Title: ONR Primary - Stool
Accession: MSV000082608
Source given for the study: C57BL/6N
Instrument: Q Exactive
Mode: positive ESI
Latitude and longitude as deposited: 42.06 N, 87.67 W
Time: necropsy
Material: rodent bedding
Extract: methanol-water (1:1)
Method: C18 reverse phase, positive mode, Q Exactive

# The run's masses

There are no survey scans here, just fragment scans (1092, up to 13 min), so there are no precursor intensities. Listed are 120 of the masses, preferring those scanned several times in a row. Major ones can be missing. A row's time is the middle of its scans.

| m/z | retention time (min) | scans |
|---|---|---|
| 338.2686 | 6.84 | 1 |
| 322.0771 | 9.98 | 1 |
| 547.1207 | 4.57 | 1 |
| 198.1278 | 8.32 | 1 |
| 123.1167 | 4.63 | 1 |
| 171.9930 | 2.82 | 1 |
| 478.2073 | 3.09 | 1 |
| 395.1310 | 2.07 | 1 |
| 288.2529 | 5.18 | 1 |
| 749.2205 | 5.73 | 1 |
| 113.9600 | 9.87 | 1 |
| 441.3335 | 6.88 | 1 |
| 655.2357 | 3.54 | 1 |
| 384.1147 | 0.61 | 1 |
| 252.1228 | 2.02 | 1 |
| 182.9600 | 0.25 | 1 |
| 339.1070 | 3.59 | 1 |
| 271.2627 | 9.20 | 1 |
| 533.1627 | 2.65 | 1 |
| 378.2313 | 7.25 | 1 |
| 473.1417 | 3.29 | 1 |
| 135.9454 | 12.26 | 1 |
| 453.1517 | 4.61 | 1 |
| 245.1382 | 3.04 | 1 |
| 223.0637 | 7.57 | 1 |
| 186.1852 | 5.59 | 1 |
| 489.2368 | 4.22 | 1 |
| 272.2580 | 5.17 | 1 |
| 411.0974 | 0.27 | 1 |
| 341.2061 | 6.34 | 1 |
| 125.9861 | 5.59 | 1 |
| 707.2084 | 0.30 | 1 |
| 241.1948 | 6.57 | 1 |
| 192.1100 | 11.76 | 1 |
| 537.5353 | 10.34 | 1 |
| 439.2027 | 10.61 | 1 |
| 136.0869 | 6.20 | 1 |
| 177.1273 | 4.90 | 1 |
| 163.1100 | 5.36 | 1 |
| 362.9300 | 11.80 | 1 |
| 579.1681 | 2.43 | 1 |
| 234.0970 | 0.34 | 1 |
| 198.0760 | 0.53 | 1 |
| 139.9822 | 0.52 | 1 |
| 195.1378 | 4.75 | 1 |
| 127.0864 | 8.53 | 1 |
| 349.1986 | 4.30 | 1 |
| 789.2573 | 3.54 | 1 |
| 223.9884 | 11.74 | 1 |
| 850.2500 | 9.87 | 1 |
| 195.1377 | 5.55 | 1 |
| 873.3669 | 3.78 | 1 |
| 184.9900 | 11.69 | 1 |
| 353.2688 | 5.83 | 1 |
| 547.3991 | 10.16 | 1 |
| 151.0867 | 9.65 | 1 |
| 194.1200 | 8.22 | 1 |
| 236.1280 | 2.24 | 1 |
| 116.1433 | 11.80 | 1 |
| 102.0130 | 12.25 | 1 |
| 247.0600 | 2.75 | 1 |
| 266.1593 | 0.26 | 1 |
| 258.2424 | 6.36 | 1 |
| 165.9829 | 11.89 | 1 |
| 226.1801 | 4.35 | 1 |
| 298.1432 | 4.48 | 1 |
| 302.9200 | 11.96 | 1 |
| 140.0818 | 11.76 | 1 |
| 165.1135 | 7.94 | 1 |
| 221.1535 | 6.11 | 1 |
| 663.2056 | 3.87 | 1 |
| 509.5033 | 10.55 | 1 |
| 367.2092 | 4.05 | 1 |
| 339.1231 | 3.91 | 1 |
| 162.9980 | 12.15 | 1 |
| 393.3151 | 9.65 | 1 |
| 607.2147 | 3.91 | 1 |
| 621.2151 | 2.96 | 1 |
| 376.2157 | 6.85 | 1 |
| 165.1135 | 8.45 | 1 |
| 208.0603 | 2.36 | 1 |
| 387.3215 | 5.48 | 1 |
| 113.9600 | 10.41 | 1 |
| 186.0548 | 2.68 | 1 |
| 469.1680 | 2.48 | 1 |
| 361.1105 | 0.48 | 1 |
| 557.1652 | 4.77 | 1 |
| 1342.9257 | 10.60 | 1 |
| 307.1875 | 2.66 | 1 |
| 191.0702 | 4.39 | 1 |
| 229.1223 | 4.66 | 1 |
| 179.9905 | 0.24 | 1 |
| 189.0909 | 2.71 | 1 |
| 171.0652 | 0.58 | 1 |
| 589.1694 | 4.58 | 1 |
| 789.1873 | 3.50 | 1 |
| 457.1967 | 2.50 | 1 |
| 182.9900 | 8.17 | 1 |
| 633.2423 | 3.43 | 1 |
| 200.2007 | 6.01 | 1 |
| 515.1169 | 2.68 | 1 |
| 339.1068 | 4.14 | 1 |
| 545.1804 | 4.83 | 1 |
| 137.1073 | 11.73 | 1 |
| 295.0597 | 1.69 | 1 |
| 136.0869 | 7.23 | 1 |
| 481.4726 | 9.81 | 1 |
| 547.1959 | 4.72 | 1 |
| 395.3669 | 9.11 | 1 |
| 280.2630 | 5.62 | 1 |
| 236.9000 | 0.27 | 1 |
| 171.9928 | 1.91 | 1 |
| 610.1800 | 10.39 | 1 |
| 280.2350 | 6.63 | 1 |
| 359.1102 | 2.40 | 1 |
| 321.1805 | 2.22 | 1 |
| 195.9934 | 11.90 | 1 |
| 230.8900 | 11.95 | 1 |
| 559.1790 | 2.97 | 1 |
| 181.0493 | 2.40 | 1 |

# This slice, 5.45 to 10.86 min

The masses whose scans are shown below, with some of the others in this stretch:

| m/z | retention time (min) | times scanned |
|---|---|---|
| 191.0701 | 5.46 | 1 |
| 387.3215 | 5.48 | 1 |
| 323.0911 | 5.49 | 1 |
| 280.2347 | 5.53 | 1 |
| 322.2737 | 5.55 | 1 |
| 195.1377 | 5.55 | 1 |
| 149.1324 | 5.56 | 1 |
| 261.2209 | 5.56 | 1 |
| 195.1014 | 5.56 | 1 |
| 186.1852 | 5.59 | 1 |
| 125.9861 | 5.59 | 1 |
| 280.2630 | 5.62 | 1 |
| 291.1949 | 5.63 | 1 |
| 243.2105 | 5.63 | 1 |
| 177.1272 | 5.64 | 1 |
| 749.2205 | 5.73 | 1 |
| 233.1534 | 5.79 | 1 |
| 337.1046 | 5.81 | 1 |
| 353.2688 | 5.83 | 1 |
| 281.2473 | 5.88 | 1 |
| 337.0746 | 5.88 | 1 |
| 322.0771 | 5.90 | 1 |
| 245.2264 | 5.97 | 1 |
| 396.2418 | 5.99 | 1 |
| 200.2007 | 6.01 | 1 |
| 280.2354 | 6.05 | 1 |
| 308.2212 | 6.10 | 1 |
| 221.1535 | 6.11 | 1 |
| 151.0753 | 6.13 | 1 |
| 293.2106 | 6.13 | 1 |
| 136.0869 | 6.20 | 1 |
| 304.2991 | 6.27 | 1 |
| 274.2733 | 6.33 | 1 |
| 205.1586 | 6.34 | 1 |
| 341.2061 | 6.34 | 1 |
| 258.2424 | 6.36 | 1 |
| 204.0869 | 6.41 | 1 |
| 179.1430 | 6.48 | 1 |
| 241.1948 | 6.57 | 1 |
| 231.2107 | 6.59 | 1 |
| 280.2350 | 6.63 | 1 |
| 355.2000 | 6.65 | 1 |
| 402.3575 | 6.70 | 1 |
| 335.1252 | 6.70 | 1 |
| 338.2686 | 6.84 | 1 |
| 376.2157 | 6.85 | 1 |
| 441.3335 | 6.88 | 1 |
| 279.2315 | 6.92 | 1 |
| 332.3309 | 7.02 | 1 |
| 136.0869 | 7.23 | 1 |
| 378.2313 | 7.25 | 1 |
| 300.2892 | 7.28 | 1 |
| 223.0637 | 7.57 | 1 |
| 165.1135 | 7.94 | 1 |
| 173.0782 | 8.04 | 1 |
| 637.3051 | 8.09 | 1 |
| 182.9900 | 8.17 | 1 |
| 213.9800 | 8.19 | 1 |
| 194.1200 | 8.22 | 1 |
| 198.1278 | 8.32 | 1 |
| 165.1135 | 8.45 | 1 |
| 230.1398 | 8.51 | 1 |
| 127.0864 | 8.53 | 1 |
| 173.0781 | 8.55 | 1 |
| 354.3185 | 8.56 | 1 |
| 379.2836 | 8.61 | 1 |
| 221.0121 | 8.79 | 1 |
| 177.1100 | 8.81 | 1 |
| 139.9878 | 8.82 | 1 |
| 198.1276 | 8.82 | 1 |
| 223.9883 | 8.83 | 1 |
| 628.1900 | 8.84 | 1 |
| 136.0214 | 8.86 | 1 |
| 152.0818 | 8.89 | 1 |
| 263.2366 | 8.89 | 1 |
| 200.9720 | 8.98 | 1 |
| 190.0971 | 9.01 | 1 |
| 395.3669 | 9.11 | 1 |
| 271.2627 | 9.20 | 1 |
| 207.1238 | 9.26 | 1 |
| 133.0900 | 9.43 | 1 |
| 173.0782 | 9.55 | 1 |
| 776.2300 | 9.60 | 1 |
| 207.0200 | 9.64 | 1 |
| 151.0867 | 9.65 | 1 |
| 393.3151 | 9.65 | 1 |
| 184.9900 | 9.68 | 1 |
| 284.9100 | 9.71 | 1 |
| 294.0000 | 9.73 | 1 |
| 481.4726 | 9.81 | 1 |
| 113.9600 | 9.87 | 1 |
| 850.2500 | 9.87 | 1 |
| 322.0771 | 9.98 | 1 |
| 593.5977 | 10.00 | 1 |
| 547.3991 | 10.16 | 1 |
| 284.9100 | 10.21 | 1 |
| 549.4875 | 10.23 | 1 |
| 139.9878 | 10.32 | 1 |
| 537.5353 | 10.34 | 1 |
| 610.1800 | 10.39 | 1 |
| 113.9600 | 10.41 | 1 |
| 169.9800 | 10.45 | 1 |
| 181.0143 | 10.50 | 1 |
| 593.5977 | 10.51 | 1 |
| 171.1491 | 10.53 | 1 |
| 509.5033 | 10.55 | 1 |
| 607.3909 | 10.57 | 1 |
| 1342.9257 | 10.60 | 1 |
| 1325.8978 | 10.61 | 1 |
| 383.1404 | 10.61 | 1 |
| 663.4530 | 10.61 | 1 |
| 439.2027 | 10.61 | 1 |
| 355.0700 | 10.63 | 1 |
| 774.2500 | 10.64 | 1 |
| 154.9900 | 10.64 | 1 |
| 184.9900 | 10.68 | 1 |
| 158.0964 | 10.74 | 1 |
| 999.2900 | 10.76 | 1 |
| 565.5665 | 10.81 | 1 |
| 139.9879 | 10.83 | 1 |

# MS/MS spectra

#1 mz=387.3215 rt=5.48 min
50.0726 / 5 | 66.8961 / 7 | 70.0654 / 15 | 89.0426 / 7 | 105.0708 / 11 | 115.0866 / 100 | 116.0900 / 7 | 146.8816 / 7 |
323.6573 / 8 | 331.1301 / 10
Ion C21H43N2O4+, likely [M+H]+ of C21H42N2O4; structure open. This scan alone may not settle the call.
Peak assignments: 70.0654: C4H8N+ | 105.0708: C8H9+ | 115.0866: C5H11N2O+

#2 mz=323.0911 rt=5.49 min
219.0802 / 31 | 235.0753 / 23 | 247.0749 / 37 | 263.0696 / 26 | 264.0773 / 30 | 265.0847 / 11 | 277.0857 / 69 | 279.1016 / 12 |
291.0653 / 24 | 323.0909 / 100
Ion C19H15O5+, likely [M+H]+ of C19H14O5; structure open.
Peak assignments: 219.0802: C16H11O+ | 235.0753: C16H11O2+ (C3H4O3 lost) | 247.0749: C17H11O2+ (C2H4O3 lost) | 263.0696: C17H11O3+ (C2H4O2 lost) | 264.0773: C17H12O3+• | 265.0847: C17H13O3+ (C2H2O2 lost) | 277.0857: C18H13O3+ (CH2O2 lost) | 279.1016: C18H15O3+ (CO2 lost) | 291.0653: C18H11O4+ (CH4O lost) | 323.0909: C19H15O5+ (precursor)

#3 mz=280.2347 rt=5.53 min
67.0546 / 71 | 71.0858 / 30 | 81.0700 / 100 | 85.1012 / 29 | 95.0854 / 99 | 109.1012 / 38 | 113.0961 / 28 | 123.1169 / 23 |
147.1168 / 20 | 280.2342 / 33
Best ion formula, uncertain: C18H31O2+. What was isolated is the M+1 isotope of that ion.

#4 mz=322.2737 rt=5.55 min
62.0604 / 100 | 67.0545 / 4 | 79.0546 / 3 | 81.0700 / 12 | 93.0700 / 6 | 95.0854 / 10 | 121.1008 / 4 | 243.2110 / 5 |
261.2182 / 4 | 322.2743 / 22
A weak lead: NAE 18:3, C20H35NO2, [M+H]+.
Peak assignments: 62.0604: C2H8NO+ | 81.0700: C6H9+ | 93.0700: C7H9+ | 95.0854: C7H11+ | 243.2110: C18H27+ | 322.2743: C20H36NO2+ (precursor)

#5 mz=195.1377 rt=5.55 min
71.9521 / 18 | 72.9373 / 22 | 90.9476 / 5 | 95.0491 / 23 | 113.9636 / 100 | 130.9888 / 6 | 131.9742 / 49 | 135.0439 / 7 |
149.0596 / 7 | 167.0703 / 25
Ion formula C12H19O2+; adduct and structure open. This scan alone may not settle the call. Some main peaks are unassigned, so the spectrum may be mixed.

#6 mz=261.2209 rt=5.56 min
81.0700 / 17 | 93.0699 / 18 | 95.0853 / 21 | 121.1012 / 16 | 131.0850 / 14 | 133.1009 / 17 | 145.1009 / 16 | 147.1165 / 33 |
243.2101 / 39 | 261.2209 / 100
A weak lead: FA 18:3, C18H30O2, [M+H-H2O]+.
Peak assignments: 81.0700: C6H9+ | 93.0699: C7H9+ | 95.0853: C7H11+ | 121.1012: C9H13+ | 131.0850: C10H11+ | 133.1009: C10H13+ | 145.1009: C11H13+ | 147.1165: C11H15+ | 243.2101: C18H27+ (H2O lost) | 261.2209: C18H29O+ (precursor)

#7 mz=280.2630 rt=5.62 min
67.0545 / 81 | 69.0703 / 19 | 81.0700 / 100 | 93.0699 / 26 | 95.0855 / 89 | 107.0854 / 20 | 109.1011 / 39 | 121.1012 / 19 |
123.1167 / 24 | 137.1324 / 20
Ion formula C18H34NO+; adduct and structure open. Class: Fatty Acyls.
Peak assignments: 67.0545: C5H7+ | 69.0703: C5H9+ | 81.0700: C6H9+ | 93.0699: C7H9+ | 95.0855: C7H11+ | 107.0854: C8H11+ | 109.1011: C8H13+ | 121.1012: C9H13+ | 123.1167: C9H15+ | 137.1324: C10H17+

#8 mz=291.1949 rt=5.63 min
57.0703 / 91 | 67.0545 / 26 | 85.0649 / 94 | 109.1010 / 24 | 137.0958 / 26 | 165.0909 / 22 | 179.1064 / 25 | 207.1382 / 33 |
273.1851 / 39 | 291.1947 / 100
Ion formula C18H27O3+; adduct and structure open.
Peak assignments: 57.0703: C4H9+ | 67.0545: C5H7+ | 85.0649: C5H9O+ | 109.1010: C8H13+ | 137.0958: C9H13O+ | 165.0909: C10H13O2+ | 179.1064: C11H15O2+ | 207.1382: C13H19O2+ (C5H8O lost) | 273.1851: C18H25O2+ (H2O lost) | 291.1947: C18H27O3+ (precursor)

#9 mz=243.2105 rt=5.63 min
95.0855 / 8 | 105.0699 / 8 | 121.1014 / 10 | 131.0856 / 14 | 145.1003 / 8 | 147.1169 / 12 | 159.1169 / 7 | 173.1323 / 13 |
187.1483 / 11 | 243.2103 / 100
Elutes with scan 6, and the two masses fit one molecule, C18H30O2, as [M+H-H2O]+ there and [M+H-2H2O]+ here. That would make the ion C18H27+.
Peak assignments: 95.0855: C7H11+ | 105.0699: C8H9+ | 121.1014: C9H13+ | 131.0856: C10H11+ | 145.1003: C11H13+ (C7H14 lost) | 147.1169: C11H15+ (C7H12 lost) | 159.1169: C12H15+ (C6H12 lost) | 173.1323: C13H17+ (C5H10 lost) | 187.1483: C14H19+ (C4H8 lost) | 243.2103: C18H27+ (precursor)

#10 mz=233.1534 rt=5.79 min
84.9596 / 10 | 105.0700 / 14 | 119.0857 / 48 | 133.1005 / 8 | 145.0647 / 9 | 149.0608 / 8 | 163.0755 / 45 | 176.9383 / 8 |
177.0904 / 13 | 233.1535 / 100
Ion formula C15H21O2+; adduct and structure open.
Peak assignments: 105.0700: C8H9+ | 119.0857: C9H11+ | 133.1005: C10H13+ | 145.0647: C10H9O+ (C5H12O lost) | 163.0755: C10H11O2+ (C5H10 lost) | 177.0904: C11H13O2+ (C4H8 lost) | 233.1535: C15H21O2+ (precursor)

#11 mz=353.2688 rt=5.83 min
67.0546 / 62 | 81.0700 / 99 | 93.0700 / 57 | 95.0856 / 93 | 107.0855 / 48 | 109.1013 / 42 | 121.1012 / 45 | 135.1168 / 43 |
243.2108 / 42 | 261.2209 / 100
Lipid MG 18:3 (C21H36O4, [M+H]+); chains and positions are not fixed.
Peak assignments: 67.0546: C5H7+ | 81.0700: C6H9+ | 93.0700: C7H9+ | 95.0856: C7H11+ | 107.0855: C8H11+ | 109.1013: C8H13+ | 121.1012: C9H13+ | 135.1168: C10H15+ | 243.2108: C18H27+ | 261.2209: C18H29O+ (C3H8O3 lost)

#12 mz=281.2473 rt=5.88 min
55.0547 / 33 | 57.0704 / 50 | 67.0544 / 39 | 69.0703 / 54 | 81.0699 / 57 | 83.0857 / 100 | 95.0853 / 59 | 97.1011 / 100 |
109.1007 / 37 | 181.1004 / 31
Ion formula C18H33O2+; adduct and structure open.
Peak assignments: 55.0547: C4H7+ | 57.0704: C4H9+ | 67.0544: C5H7+ | 69.0703: C5H9+ | 81.0699: C6H9+ | 83.0857: C6H11+ | 95.0853: C7H11+ | 97.1011: C7H13+ | 109.1007: C8H13+

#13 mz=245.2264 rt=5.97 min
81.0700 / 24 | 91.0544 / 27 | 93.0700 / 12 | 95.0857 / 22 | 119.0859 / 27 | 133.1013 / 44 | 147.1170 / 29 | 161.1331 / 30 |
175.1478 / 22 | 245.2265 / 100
Ion formula C18H29+; adduct and structure open.
Peak assignments: 81.0700: C6H9+ | 91.0544: C7H7+ | 93.0700: C7H9+ | 95.0857: C7H11+ | 119.0859: C9H11+ | 133.1013: C10H13+ | 147.1170: C11H15+ (C7H14 lost) | 161.1331: C12H17+ (C6H12 lost) | 175.1478: C13H19+ (C5H10 lost) | 245.2265: C18H29+ (precursor)

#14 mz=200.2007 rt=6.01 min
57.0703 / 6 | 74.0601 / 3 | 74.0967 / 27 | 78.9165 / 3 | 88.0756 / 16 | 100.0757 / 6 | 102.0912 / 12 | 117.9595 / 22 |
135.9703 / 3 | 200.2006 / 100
Ion C12H26NO+, likely [M+H]+ of C12H25NO; structure open.
Peak assignments: 57.0703: C4H9+ | 74.0601: C3H8NO+ | 74.0967: C4H12N+ | 88.0756: C4H10NO+ | 100.0757: C5H10NO+ | 102.0912: C5H12NO+ (C7H14 lost) | 200.2006: C12H26NO+ (precursor)
Possible structures for C12H25NO [M+H]+ (probability): N,N-diethyloctanamide, CCCCCCCC(=O)N(CC)CC: 9% | Dodecanamide, CCCCCCCCCCCC(N)=O: 7% | something else: 84%

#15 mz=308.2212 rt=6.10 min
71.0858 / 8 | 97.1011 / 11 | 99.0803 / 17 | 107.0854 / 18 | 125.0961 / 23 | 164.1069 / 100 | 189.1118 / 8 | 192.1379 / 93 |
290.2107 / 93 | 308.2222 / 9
Ion C18H30NO3+, likely [M+H]+ of C18H29NO3; structure open.
Peak assignments: 71.0858: C5H11+ | 97.1011: C7H13+ | 99.0803: C6H11O+ | 107.0854: C8H11+ | 125.0961: C8H13O+ | 164.1069: C10H14NO+ | 192.1379: C12H18NO+ | 290.2107: C18H28NO2+ (H2O lost) | 308.2222: C18H30NO3+ (precursor)

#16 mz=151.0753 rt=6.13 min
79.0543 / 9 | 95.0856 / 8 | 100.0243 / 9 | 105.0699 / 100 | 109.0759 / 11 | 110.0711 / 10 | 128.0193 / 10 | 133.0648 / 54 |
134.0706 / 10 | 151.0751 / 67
Ion C9H11O2+, likely [M+H]+ of C9H10O2; structure open.
Peak assignments: 79.0543: C6H7+ (C3H4O2 lost) | 95.0856: C7H11+ (C2O2 lost) | 105.0699: C8H9+ (CH2O2 lost) | 133.0648: C9H9O+ (H2O lost) | 151.0751: C9H11O2+ (precursor)
Possible structures for C9H10O2 [M+H]+ (probability): Hydrocinnamic acid, O=C(O)CCc1ccccc1: 21% | 3-methyl-4,5-dihydro-3H-2-benzofuran-1-one, CC1OC(=O)C2=C1CCC=C2: 4% | CC(=O)c1cc(C)ccc1O: 3% | something else: 72%

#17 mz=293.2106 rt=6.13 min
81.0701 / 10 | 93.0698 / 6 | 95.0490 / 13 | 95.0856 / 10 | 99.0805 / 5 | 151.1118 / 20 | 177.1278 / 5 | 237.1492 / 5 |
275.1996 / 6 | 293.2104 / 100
Ion formula C18H29O3+; adduct and structure open.
Peak assignments: 81.0701: C6H9+ | 93.0698: C7H9+ | 95.0490: C6H7O+ | 95.0856: C7H11+ | 99.0805: C6H11O+ | 151.1118: C10H15O+ | 177.1278: C12H17O+ | 237.1492: C14H21O3+ (C4H8 lost) | 275.1996: C18H27O2+ (H2O lost) | 293.2104: C18H29O3+ (precursor)

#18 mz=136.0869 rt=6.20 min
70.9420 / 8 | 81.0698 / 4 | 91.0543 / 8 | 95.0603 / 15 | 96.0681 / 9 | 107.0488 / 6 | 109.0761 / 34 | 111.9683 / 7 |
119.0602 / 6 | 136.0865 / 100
Ion formula C7H10N3+; adduct and structure open.
Peak assignments: 81.0698: C6H9+ (CHN3 lost) | 95.0603: C5H7N2+ (C2H3N lost) | 107.0488: C5H5N3+• | 109.0761: C6H9N2+ (HCN lost) | 119.0602: C7H7N2+ (NH3 lost) | 136.0865: C7H10N3+ (precursor)

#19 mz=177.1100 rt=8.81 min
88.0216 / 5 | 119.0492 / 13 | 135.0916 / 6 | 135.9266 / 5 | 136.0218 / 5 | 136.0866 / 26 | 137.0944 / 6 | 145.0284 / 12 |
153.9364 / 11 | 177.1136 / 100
Formula: undetermined. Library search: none.

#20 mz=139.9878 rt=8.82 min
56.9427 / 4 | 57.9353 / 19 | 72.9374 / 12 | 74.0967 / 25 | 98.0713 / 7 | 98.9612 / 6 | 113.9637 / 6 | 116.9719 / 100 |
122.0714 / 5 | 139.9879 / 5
Likely nickel adduct ion: NiC4H6N2+.

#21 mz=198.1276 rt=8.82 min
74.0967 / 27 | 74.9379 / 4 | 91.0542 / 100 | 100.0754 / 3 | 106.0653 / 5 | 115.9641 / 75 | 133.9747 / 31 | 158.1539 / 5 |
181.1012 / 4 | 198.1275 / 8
Ion formula C14H16N+; adduct and structure open.

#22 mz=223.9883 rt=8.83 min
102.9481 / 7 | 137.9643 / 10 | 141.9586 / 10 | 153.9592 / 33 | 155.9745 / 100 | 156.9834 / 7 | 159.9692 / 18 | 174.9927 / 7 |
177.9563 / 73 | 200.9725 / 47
Likely inorganic or metal-containing ion.

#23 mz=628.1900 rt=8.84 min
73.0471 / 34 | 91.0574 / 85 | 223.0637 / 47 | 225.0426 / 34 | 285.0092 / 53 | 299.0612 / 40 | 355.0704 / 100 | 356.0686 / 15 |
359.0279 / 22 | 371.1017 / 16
Likely siloxane background ion.

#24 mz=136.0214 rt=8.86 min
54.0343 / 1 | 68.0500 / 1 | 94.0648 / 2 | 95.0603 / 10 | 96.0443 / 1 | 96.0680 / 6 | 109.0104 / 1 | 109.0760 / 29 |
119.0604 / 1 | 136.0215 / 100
Best ion formula, uncertain: C7H6NS+. This scan alone may not settle the call.

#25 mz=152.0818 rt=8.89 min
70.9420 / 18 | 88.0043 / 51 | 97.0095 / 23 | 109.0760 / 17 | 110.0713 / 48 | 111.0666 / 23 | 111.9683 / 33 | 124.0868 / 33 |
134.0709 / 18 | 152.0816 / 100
Best ion formula, uncertain: C7H10N3O+.

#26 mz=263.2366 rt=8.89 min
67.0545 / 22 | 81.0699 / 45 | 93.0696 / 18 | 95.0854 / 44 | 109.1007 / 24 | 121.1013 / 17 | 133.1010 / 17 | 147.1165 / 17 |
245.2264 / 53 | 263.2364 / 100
Ion formula C18H31O+; adduct and structure open.
Peak assignments: 67.0545: C5H7+ | 81.0699: C6H9+ | 93.0696: C7H9+ | 95.0854: C7H11+ | 109.1007: C8H13+ | 121.1013: C9H13+ | 133.1010: C10H13+ | 147.1165: C11H15+ | 245.2264: C18H29+ (H2O lost) | 263.2364: C18H31O+ (precursor)

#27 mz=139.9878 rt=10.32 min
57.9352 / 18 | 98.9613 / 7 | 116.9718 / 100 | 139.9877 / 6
Likely inorganic or metal-containing ion.

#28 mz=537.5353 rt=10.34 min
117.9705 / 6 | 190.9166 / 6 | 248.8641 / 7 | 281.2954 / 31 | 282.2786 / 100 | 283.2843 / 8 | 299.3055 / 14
Tentatively N-[2-(hexadecanoylamino)ethyl]hexadecanamide, CCCCCCCCCCCCCCCC(=O)NCCNC(=O)CCCCCCCCCCCCCCC or a related isomer (C34H68N2O2, [M+H]+). Class: Fatty Acyls.
Peak assignments: 281.2954: C18H37N2+ | 282.2786: C18H36NO+ | 299.3055: C18H39N2O+

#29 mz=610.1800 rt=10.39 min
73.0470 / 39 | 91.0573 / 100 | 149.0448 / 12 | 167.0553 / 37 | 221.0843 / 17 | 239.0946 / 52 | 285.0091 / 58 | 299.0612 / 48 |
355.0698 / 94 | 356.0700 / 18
Likely siloxane background ion.

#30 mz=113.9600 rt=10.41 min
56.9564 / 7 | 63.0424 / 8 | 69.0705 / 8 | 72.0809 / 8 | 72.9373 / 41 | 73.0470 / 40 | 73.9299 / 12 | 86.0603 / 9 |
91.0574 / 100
Likely inorganic or metal-containing ion. This scan alone may not settle the call.

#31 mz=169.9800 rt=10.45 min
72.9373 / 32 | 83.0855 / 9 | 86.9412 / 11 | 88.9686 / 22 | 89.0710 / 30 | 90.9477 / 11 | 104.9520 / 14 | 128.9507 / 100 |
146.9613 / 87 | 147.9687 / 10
Likely inorganic or metal-containing ion.

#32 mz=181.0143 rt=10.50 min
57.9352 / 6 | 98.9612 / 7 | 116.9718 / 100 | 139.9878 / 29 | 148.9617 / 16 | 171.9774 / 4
Likely inorganic or metal-containing ion.

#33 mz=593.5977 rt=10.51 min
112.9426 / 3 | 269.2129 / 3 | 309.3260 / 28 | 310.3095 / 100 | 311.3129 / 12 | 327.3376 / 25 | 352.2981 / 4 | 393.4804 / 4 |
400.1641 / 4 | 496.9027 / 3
[M+H]+ of C38H76N2O2; probably CCCCCCCCCCCCCCCCCC(=O)NCCNC(=O)CCCCCCCCCCCCCCCCC or a near isomer.
Peak assignments: 309.3260: C20H41N2+ | 310.3095: C20H40NO+ | 327.3376: C20H43N2O+

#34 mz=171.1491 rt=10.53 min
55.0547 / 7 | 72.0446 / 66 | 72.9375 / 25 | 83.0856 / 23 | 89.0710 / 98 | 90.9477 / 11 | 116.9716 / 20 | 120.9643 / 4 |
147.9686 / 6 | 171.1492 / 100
Tentatively 3-Cyclohexyl-1,1-dimethylurea, CN(C)C(=O)NC1CCCCC1 (C9H18N2O, [M+H]+).
Peak assignments: 55.0547: C4H7+ | 72.0446: C3H6NO+ (C6H13N lost) | 83.0856: C6H11+ (C3H8N2O lost) | 89.0710: C3H9N2O+ (C6H10 lost) | 171.1492: C9H19N2O+ (precursor)
Possible structures for C9H18N2O [M+H]+ (probability): 3-Cyclohexyl-1,1-dimethylurea, CN(C)C(=O)NC1CCCCC1: 59% | something else: 41%

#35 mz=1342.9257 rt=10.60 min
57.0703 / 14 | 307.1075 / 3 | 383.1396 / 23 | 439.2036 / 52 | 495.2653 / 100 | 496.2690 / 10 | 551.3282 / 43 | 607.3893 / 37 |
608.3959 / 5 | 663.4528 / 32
Likely Tris(2,4-di-tert-butylphenyl)phosphate, CC(C)(C)c1ccc(OP(=O)(Oc2ccc(C(C)(C)C)cc2C(C)(C)C)Oc2ccc(C(C)(C)C)cc2C(C)(C)C)c(C(C)(C)C)c1 (C42H63O4P, [2M+NH4]+). This ion alone may not settle the call.
Peak assignments: 57.0703: C4H9+ (*C(C)(C)C)

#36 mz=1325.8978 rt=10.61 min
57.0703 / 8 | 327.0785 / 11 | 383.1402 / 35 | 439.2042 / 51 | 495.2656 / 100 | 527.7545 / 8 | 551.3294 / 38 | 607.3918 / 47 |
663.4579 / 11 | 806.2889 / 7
Elutes with scan 35, and the two masses fit one molecule, C42H63O4P, as [2M+NH4]+ there and [2M+H]+ here. Likely Tris(2,4-di-tert-butylphenyl)phosphate, CC(C)(C)c1ccc(OP(=O)(Oc2ccc(C(C)(C)C)cc2C(C)(C)C)Oc2ccc(C(C)(C)C)cc2C(C)(C)C)c(C(C)(C)C)c1 (C42H63O4P, [2M+H]+). Class: Organic phosphoric acids and derivatives. This ion alone may not settle the call.
Peak assignments: 57.0703: C4H9+ (*C(C)(C)C) | 327.0785: C18H16O4P+ | 383.1402: C22H24O4P+ | 495.2656: C30H40O4P+

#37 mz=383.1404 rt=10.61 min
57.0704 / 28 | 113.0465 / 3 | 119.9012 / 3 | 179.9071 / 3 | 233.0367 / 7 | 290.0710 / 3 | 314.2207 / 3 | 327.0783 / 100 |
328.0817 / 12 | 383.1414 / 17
Tentatively (2-tert-butylphenyl) diphenyl phosphate, CC(C)(C)c1ccccc1OP(=O)(Oc1ccccc1)Oc1ccccc1 or a related isomer (C22H23O4P, [M+H]+).
Peak assignments: 57.0704: C4H9+ | 233.0367: C12H10O3P+ | 327.0783: C18H16O4P+ (C4H8 lost) | 383.1414: C22H24O4P+ (precursor)
Possible structures for C22H23O4P [M+H]+ (probability): (2-tert-butylphenyl) diphenyl phosphate, CC(C)(C)c1ccccc1OP(=O)(Oc1ccccc1)Oc1ccccc1: 31% | (4-tert-butylphenyl) diphenyl phosphate, CC(C)(C)c1ccc(OP(=O)(Oc2ccccc2)Oc2ccccc2)cc1: 22% | something else: 47%

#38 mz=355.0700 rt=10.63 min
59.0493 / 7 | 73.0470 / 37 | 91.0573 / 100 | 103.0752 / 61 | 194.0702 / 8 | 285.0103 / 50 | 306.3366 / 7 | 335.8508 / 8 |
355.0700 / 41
Low-mass fragments fit 103.0752 C5H11O2+, 59.0493 C3H7O+. Formula: undetermined. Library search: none.

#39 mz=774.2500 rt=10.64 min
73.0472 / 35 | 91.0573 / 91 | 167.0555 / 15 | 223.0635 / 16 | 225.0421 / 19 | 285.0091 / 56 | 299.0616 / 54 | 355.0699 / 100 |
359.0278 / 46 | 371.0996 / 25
Likely siloxane background ion.

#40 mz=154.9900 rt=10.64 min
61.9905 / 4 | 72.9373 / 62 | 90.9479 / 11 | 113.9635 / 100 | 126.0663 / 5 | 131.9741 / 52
Likely inorganic or metal-containing ion.

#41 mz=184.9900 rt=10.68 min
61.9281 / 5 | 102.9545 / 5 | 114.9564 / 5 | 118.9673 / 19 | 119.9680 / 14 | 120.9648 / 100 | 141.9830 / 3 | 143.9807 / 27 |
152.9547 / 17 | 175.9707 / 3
Likely inorganic or metal-containing ion.

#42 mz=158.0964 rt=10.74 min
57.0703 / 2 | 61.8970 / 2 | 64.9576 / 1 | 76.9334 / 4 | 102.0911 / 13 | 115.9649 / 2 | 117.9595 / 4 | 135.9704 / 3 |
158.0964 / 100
Likely inorganic or metal-containing ion. This scan alone may not settle the call.

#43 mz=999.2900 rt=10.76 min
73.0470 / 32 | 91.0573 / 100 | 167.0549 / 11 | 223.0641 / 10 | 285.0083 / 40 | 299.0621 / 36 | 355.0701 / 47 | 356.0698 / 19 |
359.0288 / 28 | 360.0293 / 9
Likely siloxane background ion.

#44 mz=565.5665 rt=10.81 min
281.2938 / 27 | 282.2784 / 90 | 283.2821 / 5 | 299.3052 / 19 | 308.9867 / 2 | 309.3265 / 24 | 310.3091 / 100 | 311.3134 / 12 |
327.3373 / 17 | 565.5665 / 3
[M+H]+ of C36H72N2O2; probably N-[2-(hexadecanoylamino)ethyl]octadecanamide, CCCCCCCCCCCCCCCCCC(=O)NCCNC(=O)CCCCCCCCCCCCCCC or a near isomer. Class: Fatty Acyls.
Peak assignments: 282.2784: C18H36NO+ | 299.3052: C18H39N2O+ | 309.3265: C20H41N2+ | 310.3091: C20H40NO+ | 327.3373: C20H43N2O+ | 565.5665: C36H73N2O2+ (precursor)

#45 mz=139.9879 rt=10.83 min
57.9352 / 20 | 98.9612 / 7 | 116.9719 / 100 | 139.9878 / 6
Likely inorganic or metal-containing ion.

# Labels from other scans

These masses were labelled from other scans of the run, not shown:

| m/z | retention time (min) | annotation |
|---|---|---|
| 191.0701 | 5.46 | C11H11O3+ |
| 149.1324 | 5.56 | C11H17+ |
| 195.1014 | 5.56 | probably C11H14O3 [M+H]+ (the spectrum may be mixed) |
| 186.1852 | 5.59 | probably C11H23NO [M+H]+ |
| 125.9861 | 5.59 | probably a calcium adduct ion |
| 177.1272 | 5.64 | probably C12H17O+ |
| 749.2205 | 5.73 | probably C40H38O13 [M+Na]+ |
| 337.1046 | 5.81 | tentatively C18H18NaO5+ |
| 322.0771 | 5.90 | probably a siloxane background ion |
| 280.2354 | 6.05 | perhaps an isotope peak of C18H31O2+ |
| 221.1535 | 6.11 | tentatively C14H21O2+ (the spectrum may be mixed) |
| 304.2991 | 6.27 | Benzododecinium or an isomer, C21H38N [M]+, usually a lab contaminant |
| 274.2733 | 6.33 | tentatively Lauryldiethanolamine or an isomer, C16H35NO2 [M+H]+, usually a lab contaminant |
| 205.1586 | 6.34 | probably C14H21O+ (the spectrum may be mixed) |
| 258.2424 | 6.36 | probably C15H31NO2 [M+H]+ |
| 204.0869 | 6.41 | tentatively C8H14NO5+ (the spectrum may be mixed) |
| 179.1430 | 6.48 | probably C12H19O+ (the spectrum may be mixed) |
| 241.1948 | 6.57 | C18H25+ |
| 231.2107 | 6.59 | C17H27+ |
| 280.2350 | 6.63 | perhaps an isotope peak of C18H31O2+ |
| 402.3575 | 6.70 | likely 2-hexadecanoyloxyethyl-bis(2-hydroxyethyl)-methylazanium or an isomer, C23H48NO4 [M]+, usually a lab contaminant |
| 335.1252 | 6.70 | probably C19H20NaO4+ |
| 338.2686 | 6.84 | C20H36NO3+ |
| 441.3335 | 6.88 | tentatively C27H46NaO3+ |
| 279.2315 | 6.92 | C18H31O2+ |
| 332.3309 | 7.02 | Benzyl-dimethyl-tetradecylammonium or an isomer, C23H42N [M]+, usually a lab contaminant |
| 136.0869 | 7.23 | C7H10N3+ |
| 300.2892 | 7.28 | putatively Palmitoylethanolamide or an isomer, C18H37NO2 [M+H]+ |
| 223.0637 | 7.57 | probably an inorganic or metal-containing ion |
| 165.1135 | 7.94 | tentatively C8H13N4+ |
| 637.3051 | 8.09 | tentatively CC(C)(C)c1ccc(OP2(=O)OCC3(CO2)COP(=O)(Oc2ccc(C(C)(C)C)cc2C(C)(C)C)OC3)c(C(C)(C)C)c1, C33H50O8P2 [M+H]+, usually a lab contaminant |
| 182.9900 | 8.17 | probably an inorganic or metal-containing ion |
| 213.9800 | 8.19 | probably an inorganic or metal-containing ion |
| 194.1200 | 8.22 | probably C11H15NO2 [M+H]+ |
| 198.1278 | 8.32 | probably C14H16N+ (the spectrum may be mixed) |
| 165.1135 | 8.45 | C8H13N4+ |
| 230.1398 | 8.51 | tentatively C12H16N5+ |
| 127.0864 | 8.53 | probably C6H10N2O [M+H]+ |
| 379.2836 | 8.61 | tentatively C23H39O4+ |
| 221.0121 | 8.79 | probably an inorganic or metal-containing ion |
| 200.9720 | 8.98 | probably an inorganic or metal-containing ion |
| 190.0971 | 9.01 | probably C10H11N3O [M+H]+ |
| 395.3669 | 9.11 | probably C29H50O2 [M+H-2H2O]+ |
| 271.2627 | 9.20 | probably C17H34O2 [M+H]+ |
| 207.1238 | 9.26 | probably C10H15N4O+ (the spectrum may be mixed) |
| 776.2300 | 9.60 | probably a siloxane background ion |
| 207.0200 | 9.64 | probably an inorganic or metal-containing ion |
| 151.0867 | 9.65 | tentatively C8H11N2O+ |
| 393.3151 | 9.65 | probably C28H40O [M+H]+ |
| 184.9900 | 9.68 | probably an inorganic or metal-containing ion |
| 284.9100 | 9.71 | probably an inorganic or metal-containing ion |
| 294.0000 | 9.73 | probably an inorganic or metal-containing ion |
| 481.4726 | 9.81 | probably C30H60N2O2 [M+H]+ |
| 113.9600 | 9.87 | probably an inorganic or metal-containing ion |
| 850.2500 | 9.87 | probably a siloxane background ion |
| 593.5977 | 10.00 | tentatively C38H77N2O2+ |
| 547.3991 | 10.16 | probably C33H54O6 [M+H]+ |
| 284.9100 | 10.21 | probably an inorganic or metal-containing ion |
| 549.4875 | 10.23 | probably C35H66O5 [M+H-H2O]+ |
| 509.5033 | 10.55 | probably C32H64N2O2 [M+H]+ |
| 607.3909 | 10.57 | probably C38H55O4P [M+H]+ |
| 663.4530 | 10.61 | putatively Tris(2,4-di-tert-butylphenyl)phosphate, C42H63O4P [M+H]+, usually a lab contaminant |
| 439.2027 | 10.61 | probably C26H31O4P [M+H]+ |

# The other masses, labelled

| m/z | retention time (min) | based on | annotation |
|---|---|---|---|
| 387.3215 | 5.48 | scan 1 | probably C21H42N2O4 [M+H]+ |
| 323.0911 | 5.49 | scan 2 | probably C19H14O5 [M+H]+ |
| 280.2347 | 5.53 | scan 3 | perhaps an isotope peak of C18H31O2+ |
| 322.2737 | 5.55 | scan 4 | tentatively NAE 18:3, C20H35NO2 [M+H]+ |
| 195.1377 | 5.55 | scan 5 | probably C12H19O2+ (the spectrum may be mixed) |
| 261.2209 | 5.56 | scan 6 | tentatively FA 18:3, C18H30O2 [M+H-H2O]+ |
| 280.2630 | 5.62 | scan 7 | C18H34NO+ |
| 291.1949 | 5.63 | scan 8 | C18H27O3+ |
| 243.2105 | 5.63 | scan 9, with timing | probably [M+H-2H2O]+ of the molecule that gives 261.2209 (tentatively FA 18:3) |
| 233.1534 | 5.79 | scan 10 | C15H21O2+ |
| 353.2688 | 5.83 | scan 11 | MG 18:3, C21H36O4 [M+H]+ |
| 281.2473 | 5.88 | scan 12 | C18H33O2+ |
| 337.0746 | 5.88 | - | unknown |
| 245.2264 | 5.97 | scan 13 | C18H29+ |
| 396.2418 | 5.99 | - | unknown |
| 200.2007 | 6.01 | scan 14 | probably C12H25NO [M+H]+ |
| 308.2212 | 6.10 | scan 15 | probably C18H29NO3 [M+H]+ |
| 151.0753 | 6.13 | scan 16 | probably C9H10O2 [M+H]+ |
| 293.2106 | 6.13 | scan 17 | C18H29O3+ |
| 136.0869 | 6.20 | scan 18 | C7H10N3+ |
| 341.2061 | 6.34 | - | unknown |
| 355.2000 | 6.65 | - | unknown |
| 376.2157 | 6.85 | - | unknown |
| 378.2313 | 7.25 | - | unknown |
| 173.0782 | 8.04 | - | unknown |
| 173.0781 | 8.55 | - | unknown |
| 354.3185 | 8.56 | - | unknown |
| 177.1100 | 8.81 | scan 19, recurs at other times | unknown (perhaps background, or a peak's tail) |
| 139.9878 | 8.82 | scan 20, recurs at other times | probably a nickel adduct ion (perhaps background, or a peak's tail) |
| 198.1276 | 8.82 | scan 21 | probably C14H16N+ |
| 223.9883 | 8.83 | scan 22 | probably an inorganic or metal-containing ion |
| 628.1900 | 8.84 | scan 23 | probably a siloxane background ion |
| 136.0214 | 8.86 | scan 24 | tentatively C7H6NS+ |
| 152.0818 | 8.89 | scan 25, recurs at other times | tentatively C7H10N3O+ (perhaps background, or a peak's tail) |
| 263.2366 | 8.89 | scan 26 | C18H31O+ |
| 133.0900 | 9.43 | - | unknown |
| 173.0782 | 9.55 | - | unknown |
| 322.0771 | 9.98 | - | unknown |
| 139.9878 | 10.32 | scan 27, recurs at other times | probably an inorganic or metal-containing ion (perhaps background, or a peak's tail) |
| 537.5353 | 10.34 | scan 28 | tentatively N-[2-(hexadecanoylamino)ethyl]hexadecanamide or an isomer, C34H68N2O2 [M+H]+, usually a lab contaminant |
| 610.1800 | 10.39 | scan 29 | probably a siloxane background ion |
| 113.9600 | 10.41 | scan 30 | probably an inorganic or metal-containing ion |
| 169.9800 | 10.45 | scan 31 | probably an inorganic or metal-containing ion |
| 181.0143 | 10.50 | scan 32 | probably an inorganic or metal-containing ion |
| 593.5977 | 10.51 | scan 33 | likely CCCCCCCCCCCCCCCCCC(=O)NCCNC(=O)CCCCCCCCCCCCCCCCC or an isomer, C38H76N2O2 [M+H]+, usually a lab contaminant |
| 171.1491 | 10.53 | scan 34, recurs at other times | tentatively 3-Cyclohexyl-1,1-dimethylurea, C9H18N2O [M+H]+ (perhaps background, or a peak's tail) |
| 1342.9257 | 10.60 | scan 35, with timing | probably [2M+NH4]+ of the molecule that gives 663.4530 (putatively Tris(2,4-di-tert-butylphenyl)phosphate), usually a lab contaminant |
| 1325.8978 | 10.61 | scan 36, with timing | probably [2M+H]+ of the molecule that gives 663.4530 (putatively Tris(2,4-di-tert-butylphenyl)phosphate), usually a lab contaminant |
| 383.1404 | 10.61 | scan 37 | tentatively (2-tert-butylphenyl) diphenyl phosphate or an isomer, C22H23O4P [M+H]+, usually a lab contaminant |
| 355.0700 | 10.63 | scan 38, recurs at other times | unknown (perhaps background, or a peak's tail) |
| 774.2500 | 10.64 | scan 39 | probably a siloxane background ion |
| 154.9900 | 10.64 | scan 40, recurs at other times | probably an inorganic or metal-containing ion (perhaps background, or a peak's tail) |
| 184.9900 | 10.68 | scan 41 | probably an inorganic or metal-containing ion |
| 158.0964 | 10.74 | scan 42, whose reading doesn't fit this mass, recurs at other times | unknown (perhaps background, or a peak's tail) |
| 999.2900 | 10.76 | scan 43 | probably a siloxane background ion |
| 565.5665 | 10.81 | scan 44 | likely N-[2-(hexadecanoylamino)ethyl]octadecanamide or an isomer, C36H72N2O2 [M+H]+, usually a lab contaminant |
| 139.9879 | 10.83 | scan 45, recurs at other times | probably an inorganic or metal-containing ion (perhaps background, or a peak's tail) |

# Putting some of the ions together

- At 5.56 min, 2 masses probably come from one molecule, tentatively FA 18:3 (C18H30O2): 261.2209 [M+H-H2O]+ and 243.2105 [M+H-2H2O]+.
- At 10.61 min, 3 masses probably come from one molecule, putatively Tris(2,4-di-tert-butylphenyl)phosphate (C42H63O4P), usually a lab contaminant: 663.4530 [M+H]+, 1325.8978 [2M+H]+ and 1342.9257 [2M+NH4]+.